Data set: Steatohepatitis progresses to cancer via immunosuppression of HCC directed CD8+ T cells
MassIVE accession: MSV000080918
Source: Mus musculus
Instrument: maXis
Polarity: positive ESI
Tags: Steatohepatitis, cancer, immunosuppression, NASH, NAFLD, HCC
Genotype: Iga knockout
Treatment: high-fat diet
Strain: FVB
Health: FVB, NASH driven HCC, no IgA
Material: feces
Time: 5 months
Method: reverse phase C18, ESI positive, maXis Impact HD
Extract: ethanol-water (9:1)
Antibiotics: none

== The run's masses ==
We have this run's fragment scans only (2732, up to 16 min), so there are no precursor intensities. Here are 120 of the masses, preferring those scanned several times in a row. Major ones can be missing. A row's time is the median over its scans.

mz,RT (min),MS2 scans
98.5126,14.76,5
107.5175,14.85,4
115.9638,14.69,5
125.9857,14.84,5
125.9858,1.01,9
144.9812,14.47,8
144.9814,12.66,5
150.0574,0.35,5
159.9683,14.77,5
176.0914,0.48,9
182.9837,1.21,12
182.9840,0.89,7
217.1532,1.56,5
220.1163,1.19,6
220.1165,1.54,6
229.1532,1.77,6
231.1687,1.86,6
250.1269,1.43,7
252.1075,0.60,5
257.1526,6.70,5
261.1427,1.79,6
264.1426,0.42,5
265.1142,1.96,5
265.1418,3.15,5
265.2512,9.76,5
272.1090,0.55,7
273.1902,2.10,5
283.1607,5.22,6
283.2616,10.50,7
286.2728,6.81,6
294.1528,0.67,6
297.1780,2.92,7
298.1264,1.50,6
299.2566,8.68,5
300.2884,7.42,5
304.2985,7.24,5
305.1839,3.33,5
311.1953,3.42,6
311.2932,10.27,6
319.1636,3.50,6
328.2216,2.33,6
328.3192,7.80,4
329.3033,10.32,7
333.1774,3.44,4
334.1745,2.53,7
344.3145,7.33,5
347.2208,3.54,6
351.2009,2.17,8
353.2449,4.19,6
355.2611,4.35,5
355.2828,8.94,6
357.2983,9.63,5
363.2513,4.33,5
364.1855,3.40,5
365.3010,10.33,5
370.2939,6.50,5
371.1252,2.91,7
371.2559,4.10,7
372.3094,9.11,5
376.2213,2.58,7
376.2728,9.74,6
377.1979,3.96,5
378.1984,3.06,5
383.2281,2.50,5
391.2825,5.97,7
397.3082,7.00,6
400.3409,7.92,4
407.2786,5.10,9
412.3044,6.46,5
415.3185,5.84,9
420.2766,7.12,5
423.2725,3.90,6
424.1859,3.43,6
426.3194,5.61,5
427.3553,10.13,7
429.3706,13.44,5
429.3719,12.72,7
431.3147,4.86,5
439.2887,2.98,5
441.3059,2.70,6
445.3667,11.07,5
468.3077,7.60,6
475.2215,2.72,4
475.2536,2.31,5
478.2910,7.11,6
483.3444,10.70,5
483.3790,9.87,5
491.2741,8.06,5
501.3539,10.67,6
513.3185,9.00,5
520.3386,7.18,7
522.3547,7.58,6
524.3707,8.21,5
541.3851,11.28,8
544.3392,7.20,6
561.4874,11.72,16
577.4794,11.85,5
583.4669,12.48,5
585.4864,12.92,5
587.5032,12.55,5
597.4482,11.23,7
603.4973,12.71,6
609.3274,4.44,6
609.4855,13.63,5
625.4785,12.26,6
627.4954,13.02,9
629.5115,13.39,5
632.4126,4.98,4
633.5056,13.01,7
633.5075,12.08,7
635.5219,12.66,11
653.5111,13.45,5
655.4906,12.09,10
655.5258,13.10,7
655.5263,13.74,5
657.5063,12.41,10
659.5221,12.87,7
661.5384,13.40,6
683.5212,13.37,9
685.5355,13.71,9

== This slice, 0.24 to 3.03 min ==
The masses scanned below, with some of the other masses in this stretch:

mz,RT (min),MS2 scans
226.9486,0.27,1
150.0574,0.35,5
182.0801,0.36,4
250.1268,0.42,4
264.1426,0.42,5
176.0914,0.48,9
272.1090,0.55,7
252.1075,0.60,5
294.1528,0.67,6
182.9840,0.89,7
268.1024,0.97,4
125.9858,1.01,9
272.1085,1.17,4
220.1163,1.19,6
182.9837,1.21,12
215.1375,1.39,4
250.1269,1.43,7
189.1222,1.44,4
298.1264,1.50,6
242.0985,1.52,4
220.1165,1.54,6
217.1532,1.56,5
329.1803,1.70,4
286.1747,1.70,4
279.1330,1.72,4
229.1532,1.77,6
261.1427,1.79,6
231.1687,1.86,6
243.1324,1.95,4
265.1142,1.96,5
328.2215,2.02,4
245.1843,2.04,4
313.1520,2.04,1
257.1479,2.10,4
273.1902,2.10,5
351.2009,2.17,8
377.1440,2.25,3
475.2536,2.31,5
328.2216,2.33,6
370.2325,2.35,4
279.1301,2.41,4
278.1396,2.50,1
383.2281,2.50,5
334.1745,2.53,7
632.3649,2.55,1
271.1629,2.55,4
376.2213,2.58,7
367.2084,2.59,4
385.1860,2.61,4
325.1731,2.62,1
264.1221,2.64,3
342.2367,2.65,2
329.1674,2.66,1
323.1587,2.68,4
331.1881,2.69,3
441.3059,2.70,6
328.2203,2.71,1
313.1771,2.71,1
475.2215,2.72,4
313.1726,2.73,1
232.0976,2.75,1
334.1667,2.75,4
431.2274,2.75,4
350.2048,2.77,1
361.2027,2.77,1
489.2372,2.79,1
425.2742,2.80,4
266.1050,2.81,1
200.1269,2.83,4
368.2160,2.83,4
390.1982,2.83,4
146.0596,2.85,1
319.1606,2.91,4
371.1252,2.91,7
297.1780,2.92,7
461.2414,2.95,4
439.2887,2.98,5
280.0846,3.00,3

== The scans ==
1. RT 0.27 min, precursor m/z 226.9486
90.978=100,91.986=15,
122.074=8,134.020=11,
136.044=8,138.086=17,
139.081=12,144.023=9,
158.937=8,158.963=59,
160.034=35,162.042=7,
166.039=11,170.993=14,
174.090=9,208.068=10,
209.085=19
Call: Likely salt cluster ion. This scan alone may not settle the call.

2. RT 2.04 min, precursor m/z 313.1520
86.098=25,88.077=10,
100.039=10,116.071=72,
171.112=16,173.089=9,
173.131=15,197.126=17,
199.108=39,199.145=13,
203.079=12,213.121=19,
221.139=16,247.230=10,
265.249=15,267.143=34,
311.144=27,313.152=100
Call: Low-mass fragments fit 116.071 C5H10NO2+, 100.039 C4H6NO2+.

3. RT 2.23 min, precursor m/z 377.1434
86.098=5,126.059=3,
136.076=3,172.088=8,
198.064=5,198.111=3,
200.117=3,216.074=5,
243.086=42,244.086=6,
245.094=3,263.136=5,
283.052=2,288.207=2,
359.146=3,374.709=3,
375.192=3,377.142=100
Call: Tentatively Riboflavin, Cc1cc2nc3c(=O)[nH]c(=O)nc-3n(CC(O)C(O)C(O)CO)c2cc1C (C17H20N4O6, [M+H]+). Likely class: Pteridines and derivatives.
Annotated peaks: m/z 377.142 C17H21N4O6+ precursor | m/z 244.086 C16H10N3+ | m/z 216.074 C11H10N3O2+ | m/z 200.117 C12H14N3+ | m/z 198.111 C10H16NO3+ | m/z 198.064 C11H8N3O+ | m/z 136.076 C8H10NO+
Structure candidates for C17H20N4O6 [M+H]+, most likely first: Riboflavin, Cc1cc2nc3c(=O)[nH]c(=O)nc-3n(CC(O)C(O)C(O)CO)c2cc1C 58% | Cc1ccc2c(nc3c(=O)[nH]c(=O)nc-3n2CC(O)C(O)C(O)CO)c1C 12% | Cc1cc2nc3[nH]c(=O)n(CC(O)C(O)C(O)CO)c(=O)c3nc2cc1C 4% | something else 26%

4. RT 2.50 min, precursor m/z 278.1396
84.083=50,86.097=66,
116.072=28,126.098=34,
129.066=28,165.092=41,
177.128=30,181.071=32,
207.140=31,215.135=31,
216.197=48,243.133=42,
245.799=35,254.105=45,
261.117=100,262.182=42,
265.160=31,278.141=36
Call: Low-mass fragments fit 86.097 C5H12N+. Possible markers: 86.097 (leucine or isoleucine immonium).

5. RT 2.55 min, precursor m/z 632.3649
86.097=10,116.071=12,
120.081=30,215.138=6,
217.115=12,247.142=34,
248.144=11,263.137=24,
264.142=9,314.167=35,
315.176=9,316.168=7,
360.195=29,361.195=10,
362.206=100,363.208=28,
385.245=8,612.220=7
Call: Low-mass fragments fit 116.071 C5H10NO2+, 86.097 C5H12N+.

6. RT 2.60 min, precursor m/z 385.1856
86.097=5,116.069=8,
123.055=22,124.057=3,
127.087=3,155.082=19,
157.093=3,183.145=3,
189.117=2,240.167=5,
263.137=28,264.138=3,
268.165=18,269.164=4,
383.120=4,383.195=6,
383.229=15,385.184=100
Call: Low-mass fragments fit 116.069 C5H10NO2+, 86.097 C5H12N+. Possible markers: 86.097 (leucine or isoleucine immonium). Ranked ion formulas (unconfirmed): C20H25N4O4+ 0.15.

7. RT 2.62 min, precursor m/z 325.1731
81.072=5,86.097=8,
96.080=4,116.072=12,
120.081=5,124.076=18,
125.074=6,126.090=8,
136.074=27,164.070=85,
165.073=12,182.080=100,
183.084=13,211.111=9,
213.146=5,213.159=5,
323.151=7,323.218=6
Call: Best ion formula, uncertain: C16H25N2O5+. This spectrum alone may not be enough to confirm it.
Annotated peaks: m/z 213.159 C11H21N2O2+ | m/z 213.146 C12H21O3+ | m/z 211.111 C15H15O+ | m/z 182.080 C9H12NO3+ | m/z 164.070 C9H10NO2+ | m/z 136.074 C8H10NO+ | m/z 126.090 C7H12NO+ | m/z 124.076 C7H10NO+ | m/z 120.081 C8H10N+ | m/z 96.080 C6H10N+ | m/z 86.097 C5H12N+

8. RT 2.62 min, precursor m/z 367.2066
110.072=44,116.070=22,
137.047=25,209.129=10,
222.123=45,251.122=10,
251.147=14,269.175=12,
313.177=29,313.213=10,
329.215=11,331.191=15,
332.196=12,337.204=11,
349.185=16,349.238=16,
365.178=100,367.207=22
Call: Best ion formula, uncertain: C20H31O6+. This scan alone may not settle the call.

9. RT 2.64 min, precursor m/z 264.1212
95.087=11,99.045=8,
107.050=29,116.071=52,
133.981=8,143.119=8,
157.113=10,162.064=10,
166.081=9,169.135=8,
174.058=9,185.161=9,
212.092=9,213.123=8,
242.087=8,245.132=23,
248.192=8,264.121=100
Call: Best ion formula, uncertain: C14H18NO4+.

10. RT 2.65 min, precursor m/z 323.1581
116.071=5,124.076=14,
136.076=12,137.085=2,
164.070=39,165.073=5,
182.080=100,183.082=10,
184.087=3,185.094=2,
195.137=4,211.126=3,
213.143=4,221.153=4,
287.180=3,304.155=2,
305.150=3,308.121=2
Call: Best ion formula, uncertain: C16H23N2O5+.
Annotated peaks: m/z 195.137 C12H19O2+ | m/z 182.080 C9H12NO3+ | m/z 164.070 C9H10NO2+ | m/z 136.076 C8H10NO+ | m/z 124.076 C7H10NO+ | m/z 116.071 C5H10NO2+

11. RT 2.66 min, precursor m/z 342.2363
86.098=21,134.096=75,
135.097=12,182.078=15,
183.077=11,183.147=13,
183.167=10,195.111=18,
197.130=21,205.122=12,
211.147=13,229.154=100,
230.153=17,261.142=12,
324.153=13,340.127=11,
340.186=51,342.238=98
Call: [M+H]+ of C17H31N3O4; probably diprotin A, CCC(C)C(N)C(=O)N1CCCC1C(=O)NC(C(=O)O)C(C)CC or a near isomer. Likely class: Carboxylic acids and derivatives. This scan alone may not settle the call.
Annotated peaks: m/z 342.238 C17H32N3O4+ precursor | m/z 230.153 C15H20NO+ | m/z 229.154 C11H21N2O3+ | m/z 211.147 C16H19+ | m/z 197.130 C15H17+ | m/z 195.111 C10H15N2O2+ | m/z 183.147 C10H19N2O+ | m/z 182.078 C9H12NO3+ | m/z 134.096 C9H12N+
Structure candidates for C17H31N3O4 [M+H]+, most likely first: diprotin A, CCC(C)C(N)C(=O)N1CCCC1C(=O)NC(C(=O)O)C(C)CC 29% | Leu-Pro-Ile, CCC(C)C(NC(=O)C1CCCN1C(=O)C(N)CC(C)C)C(=O)O 6% | Ile-Pro-Leu, CCC(C)C(N)C(=O)N1CCCC1C(=O)NC(CC(C)C)C(=O)O 3% | Leu-Pro-Leu, CC(C)CC(N)C(=O)N1CCCC1C(=O)NC(CC(C)C)C(=O)O 3% | something else 59%

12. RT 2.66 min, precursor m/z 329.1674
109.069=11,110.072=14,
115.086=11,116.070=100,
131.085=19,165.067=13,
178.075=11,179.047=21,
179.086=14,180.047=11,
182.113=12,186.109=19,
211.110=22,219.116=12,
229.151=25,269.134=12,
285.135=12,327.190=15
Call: Likely formula C15H24N2O6 ([M+H]+, ion C15H25N2O6+). This scan alone may not settle the call.
Annotated peaks: m/z 269.134 C14H21O5+ | m/z 229.151 C11H21N2O3+ | m/z 179.086 C14H11+ | m/z 179.047 C13H7O+ | m/z 165.067 C13H9+ | m/z 131.085 C10H11+ | m/z 116.070 C5H10NO2+ | m/z 115.086 C5H11N2O+

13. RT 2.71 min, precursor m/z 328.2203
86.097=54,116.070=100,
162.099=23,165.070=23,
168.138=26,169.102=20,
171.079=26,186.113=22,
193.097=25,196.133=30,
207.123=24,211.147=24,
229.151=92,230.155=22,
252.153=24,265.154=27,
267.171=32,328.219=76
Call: Likely formula C16H29N3O4 ([M+H]+, ion C16H30N3O4+). This scan alone may not settle the call.
Annotated peaks: m/z 328.219 C16H30N3O4+ precursor | m/z 267.171 C14H23N2O3+ | m/z 265.154 C14H21N2O3+ | m/z 229.151 C11H21N2O3+ | m/z 196.133 C11H18NO2+ | m/z 186.113 C9H16NO3+ | m/z 171.079 C12H11O+ | m/z 169.102 C13H13+ | m/z 168.138 C10H18NO+ | m/z 165.070 C13H9+ | m/z 116.070 C5H10NO2+ | m/z 86.097 C5H12N+
Structure candidates for C16H29N3O4 [M+H]+, most likely first: Diprotin B, CC(C)CC(NC(=O)C1CCCN1C(=O)C(N)C(C)C)C(=O)O 7% | CCC(C)C(NC(=O)C1CCCN1C(=O)C(N)C(C)C)C(=O)O 3% | something else 90%

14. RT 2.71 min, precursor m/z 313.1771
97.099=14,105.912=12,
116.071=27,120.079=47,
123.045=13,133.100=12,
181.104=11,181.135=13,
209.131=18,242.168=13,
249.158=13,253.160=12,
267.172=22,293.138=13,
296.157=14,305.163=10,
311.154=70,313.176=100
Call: Precursor loses CH2O2 to 267.172, C5H8O4 to 181.135. Low-mass fragments fit 116.071 C5H10NO2+, 97.099 C7H13+.

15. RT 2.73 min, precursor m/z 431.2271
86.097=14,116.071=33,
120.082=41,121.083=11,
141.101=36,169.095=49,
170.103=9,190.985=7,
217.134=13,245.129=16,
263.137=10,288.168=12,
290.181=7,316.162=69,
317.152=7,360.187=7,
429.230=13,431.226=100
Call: Best ion formula, uncertain: C22H31N4O5+. This scan alone may not settle the call.
Annotated peaks: m/z 431.226 C22H31N4O5+ precursor | m/z 360.187 C19H26N3O4+ | m/z 316.162 C17H22N3O3+ | m/z 288.168 C16H22N3O2+ | m/z 263.137 C14H19N2O3+ | m/z 217.134 C13H17N2O+ | m/z 169.095 C8H13N2O2+ | m/z 141.101 C7H13N2O+ | m/z 116.071 C5H10NO2+ | m/z 86.097 C5H12N+

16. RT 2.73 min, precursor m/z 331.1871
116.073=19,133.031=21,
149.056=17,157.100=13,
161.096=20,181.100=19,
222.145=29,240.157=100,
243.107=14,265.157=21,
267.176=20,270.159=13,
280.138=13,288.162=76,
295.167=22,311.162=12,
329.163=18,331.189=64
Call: Ion formula C20H27O4+; adduct and structure open. This scan alone may not settle the call. Some main peaks are unassigned, so the spectrum may be mixed.

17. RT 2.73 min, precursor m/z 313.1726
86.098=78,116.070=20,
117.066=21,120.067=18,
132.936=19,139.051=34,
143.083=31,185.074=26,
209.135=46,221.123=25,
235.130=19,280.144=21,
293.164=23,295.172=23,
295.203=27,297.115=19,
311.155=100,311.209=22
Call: Precursor loses HF to 293.164. Low-mass fragments fit 116.070 C5H10NO2+.

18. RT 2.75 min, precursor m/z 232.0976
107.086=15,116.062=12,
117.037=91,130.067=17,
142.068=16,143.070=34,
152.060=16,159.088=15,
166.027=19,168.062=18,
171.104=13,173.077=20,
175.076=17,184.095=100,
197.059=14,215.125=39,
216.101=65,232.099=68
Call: Tentatively 1-(4-methylsulfanylbutanoyl)pyrrolidine-2-carboxylic acid, CSCCCC(=O)N1CCCC1C(=O)O (C10H17NO3S, [M+H]+). Likely class: Carboxylic acids and derivatives. This scan alone may not settle the call.
Annotated peaks: m/z 232.099 C10H18NO3S+ precursor | m/z 184.095 C9H14NO3+ | m/z 175.076 C8H15O2S+ | m/z 143.070 C7H11O3+ | m/z 142.068 C7H12NS+ | m/z 130.067 C6H12NS+ | m/z 117.037 C5H9OS+ | m/z 107.086 C8H11+
Structure candidates for C10H17NO3S [M+H]+, most likely first: 1-(4-methylsulfanylbutanoyl)pyrrolidine-2-carboxylic acid, CSCCCC(=O)N1CCCC1C(=O)O 58% | something else 42%

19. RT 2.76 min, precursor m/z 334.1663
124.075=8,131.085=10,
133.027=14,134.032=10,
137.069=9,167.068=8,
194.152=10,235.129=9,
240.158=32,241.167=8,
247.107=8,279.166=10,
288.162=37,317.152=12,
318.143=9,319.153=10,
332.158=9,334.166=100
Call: Likely formula C15H27NO5S ([M+H]+, ion C15H28NO5S+). Likely class: Carboxylic acids and derivatives. This scan alone may not settle the call.
Annotated peaks: m/z 334.166 C15H28NO5S+ precursor | m/z 288.162 C14H26NO3S+ | m/z 240.158 C13H22NO3+ | m/z 235.129 C14H19O3+ | m/z 194.152 C12H20NO+ | m/z 167.068 C9H11O3+ | m/z 133.027 C8H5O2+ | m/z 131.085 C10H11+ | m/z 124.075 C7H10NO+
Structure candidates for C15H27NO5S [M+H]+, most likely first: CSCCC(NC(=O)CCCCCCCCC(=O)O)C(=O)O (in silico) 13% | something else 87%

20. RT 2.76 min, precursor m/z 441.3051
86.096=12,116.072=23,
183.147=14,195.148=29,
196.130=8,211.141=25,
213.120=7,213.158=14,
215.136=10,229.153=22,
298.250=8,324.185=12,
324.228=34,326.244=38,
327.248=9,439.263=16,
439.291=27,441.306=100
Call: Likely formula C22H40N4O5 ([M+H]+, ion C22H41N4O5+). This scan alone may not settle the call.
Annotated peaks: m/z 441.306 C22H41N4O5+ precursor | m/z 326.244 C17H32N3O3+ | m/z 324.228 C17H30N3O3+ | m/z 229.153 C11H21N2O3+ | m/z 215.136 C10H19N2O3+ | m/z 213.158 C11H21N2O2+ | m/z 195.148 C11H19N2O+ | m/z 183.147 C10H19N2O+ | m/z 116.072 C5H10NO2+ | m/z 86.096 C5H12N+

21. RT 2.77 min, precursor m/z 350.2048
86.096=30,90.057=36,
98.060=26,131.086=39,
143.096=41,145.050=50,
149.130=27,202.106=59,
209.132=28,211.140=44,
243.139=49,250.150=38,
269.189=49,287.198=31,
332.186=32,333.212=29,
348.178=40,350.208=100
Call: Comes out with scan 13, and together they fit one molecule, C16H29N3O4, as [M+H]+ there and [M+Na]+ here. From this scan alone: Likely formula C18H27N3O4 ([M+H]+, ion C18H28N3O4+). This scan alone may not settle the call.
Annotated peaks: m/z 350.208 C18H28N3O4+ precursor | m/z 243.139 C16H19O2+ | m/z 209.132 C16H17+ | m/z 202.106 C9H16NO4+ | m/z 145.050 C6H9O4+ | m/z 131.086 C10H11+ | m/z 98.060 C5H8NO+ | m/z 86.096 C5H12N+
Structure candidates for C18H27N3O4 [M+H]+, most likely first: Leu-Ala-Phe, CC(C)CC(N)C(=O)NC(C)C(=O)NC(Cc1ccccc1)C(=O)O 11% | Ala-Leu-Phe, CC(C)CC(NC(=O)C(C)N)C(=O)NC(Cc1ccccc1)C(=O)O 8% | Ala-Ile-Phe, CCC(C)C(NC(=O)C(C)N)C(=O)NC(Cc1ccccc1)C(=O)O 8% | Ile-Ala-Phe, CCC(C)C(N)C(=O)NC(C)C(=O)NC(Cc1ccccc1)C(=O)O 7% | something else 66%

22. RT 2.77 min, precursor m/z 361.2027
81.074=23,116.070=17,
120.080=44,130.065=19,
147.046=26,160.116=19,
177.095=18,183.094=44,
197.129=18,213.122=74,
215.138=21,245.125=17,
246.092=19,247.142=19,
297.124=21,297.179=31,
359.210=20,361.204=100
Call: Low-mass fragments fit 130.065 C9H8N+, 116.070 C5H10NO2+. Possible markers: 130.065 (indole methylene).

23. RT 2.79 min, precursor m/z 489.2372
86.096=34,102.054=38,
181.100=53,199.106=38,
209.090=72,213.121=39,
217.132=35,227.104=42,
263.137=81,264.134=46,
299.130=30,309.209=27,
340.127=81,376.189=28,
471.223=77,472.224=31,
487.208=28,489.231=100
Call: Precursor loses H2O to 471.223. Low-mass fragments fit 102.054 C4H8NO2+, 86.096 C5H12N+. Possible markers: 86.096 (leucine or isoleucine immonium). Ranked ion formulas (unconfirmed): C29H33N2O5+ 0.34.

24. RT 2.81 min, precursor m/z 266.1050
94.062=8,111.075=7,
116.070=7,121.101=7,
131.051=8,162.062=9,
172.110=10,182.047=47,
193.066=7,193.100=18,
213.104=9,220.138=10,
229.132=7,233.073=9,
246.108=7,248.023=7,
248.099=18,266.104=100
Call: Low-mass fragments fit 121.101 C9H13+, 116.070 C5H10NO2+.

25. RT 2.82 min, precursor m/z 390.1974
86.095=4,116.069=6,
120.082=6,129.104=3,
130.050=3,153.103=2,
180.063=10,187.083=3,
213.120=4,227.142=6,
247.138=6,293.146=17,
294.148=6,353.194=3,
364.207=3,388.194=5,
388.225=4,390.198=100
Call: Likely formula C18H29N3O5 ([M+Na]+, ion C18H29N3NaO5+). Likely class: Polypeptides. This ion alone may not settle the call.
Annotated peaks: m/z 390.198 C18H29N3NaO5+ precursor | m/z 247.138 C12H20N2NaO2+ | m/z 227.142 C16H19O+ | m/z 187.083 C9H12N2NaO+ | m/z 130.050 C5H8NO3+ | m/z 116.069 C5H10NO2+ | m/z 86.095 C5H12N+

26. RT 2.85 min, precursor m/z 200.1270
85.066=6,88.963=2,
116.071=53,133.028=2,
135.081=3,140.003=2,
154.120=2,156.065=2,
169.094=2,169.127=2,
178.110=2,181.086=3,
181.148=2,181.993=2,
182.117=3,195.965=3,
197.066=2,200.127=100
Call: Likely formula C10H17NO3 ([M+H]+, ion C10H18NO3+). This scan alone may not settle the call.
Annotated peaks: m/z 200.127 C10H18NO3+ precursor | m/z 182.117 C10H16NO2+ | m/z 135.081 C9H11O+ | m/z 116.071 C5H10NO2+ | m/z 85.066 C5H9O+

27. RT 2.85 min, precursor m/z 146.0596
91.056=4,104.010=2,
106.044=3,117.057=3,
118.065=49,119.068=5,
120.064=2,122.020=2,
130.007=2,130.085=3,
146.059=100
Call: Ion formula C9H8NO+; adduct and structure open. Likely class: Indoles and derivatives. This scan alone may not settle the call.
Annotated peaks: m/z 146.059 C9H8NO+ precursor | m/z 118.065 C8H8N+

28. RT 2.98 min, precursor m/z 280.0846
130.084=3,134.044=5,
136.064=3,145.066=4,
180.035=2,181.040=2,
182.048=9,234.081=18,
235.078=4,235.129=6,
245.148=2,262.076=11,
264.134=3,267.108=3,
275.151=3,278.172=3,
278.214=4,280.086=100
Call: Precursor loses CH2O2 to 234.081.

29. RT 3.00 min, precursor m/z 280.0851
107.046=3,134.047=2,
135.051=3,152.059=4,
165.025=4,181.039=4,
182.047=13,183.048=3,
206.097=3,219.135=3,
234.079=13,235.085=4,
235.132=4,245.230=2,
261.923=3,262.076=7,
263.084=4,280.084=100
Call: Best ion formula, uncertain: C11H14N5O2S+.
Annotated peaks: m/z 280.084 C11H14N5O2S+ precursor | m/z 262.076 C11H12N5OS+ | m/z 234.079 C10H12N5S+
Structure candidates for C11H13N5O2S [M+H]+, most likely first: CSc1nc(NCC=C(C)C(=O)O)c2[nH]cnc2n1 (in silico) 11% | something else 89%

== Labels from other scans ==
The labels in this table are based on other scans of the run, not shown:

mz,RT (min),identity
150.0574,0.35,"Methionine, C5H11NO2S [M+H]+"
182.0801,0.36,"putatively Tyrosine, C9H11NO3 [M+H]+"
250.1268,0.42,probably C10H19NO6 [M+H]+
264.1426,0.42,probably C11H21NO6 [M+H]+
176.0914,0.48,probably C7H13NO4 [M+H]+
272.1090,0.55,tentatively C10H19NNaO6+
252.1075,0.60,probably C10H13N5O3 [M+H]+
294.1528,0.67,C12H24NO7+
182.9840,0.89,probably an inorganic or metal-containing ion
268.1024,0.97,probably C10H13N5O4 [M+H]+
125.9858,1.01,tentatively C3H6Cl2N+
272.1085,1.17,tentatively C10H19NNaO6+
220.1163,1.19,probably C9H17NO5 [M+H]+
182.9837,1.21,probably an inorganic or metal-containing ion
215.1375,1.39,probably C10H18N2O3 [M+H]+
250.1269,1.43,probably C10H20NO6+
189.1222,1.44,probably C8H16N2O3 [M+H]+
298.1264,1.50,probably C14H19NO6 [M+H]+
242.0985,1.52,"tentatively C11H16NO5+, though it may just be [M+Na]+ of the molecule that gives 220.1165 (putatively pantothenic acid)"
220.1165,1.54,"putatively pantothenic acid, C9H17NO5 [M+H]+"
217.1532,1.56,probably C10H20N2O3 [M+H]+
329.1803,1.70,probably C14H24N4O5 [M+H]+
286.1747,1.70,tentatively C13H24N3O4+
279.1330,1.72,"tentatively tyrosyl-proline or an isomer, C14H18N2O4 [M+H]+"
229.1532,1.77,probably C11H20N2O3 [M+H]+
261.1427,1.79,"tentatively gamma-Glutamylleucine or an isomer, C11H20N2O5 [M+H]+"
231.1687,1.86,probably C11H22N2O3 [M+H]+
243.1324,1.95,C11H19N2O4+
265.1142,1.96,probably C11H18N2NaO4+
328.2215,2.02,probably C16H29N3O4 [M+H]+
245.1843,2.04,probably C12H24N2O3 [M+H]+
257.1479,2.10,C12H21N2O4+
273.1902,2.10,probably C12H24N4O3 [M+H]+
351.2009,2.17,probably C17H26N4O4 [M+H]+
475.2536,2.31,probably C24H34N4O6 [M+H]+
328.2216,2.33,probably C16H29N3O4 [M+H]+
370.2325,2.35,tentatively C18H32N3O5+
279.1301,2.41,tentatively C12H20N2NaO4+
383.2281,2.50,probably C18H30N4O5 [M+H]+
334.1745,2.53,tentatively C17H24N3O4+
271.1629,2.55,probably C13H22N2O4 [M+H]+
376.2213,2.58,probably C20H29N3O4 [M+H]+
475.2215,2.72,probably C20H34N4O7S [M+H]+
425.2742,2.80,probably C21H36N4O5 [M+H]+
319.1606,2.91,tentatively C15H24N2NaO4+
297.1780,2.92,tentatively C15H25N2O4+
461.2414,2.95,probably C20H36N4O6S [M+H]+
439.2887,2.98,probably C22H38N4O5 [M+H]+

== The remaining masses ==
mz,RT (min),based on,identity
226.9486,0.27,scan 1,probably a salt cluster ion
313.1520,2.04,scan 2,unassigned
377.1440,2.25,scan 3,"tentatively Riboflavin, C17H20N4O6 [M+H]+"
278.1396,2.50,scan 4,unassigned
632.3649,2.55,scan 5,unassigned
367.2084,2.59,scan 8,tentatively C20H31O6+
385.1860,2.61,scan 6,unassigned
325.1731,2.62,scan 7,tentatively C16H25N2O5+
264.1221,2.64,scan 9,tentatively C14H18NO4+
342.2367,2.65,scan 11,"likely diprotin A or an isomer, C17H31N3O4 [M+H]+"
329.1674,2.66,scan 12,probably C15H24N2O6 [M+H]+
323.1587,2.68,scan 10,tentatively C16H23N2O5+
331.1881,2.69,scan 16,probably C20H27O4+ (the spectrum may be mixed)
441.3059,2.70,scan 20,probably C22H40N4O5 [M+H]+
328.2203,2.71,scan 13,probably C16H29N3O4 [M+H]+
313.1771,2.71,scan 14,unassigned
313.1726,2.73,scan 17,unassigned
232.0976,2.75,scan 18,"tentatively 1-(4-methylsulfanylbutanoyl)pyrrolidine-2-carboxylic acid, C10H17NO3S [M+H]+"
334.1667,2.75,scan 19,probably C15H27NO5S [M+H]+
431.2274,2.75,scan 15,tentatively C22H31N4O5+
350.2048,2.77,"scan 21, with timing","probably C18H27N3O4 [M+H]+, though it may just be [M+Na]+ of the molecule that gives 328.2203 (C16H29N3O4)"
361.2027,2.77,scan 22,unassigned
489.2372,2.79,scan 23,unassigned
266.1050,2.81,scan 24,unassigned
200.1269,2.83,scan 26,probably C10H17NO3 [M+H]+
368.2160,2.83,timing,probably [M+H]+ of the molecule that gives 390.1982 (C18H29N3O5)
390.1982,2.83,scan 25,probably C18H29N3O5 [M+Na]+
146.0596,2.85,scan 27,probably C9H8NO+
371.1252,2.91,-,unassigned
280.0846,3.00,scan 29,tentatively C11H14N5O2S+

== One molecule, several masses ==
- At 2.83 min, 2 masses probably come from one molecule, C18H29N3O5: 390.1982 [M+Na]+ and 368.2160 [M+H]+.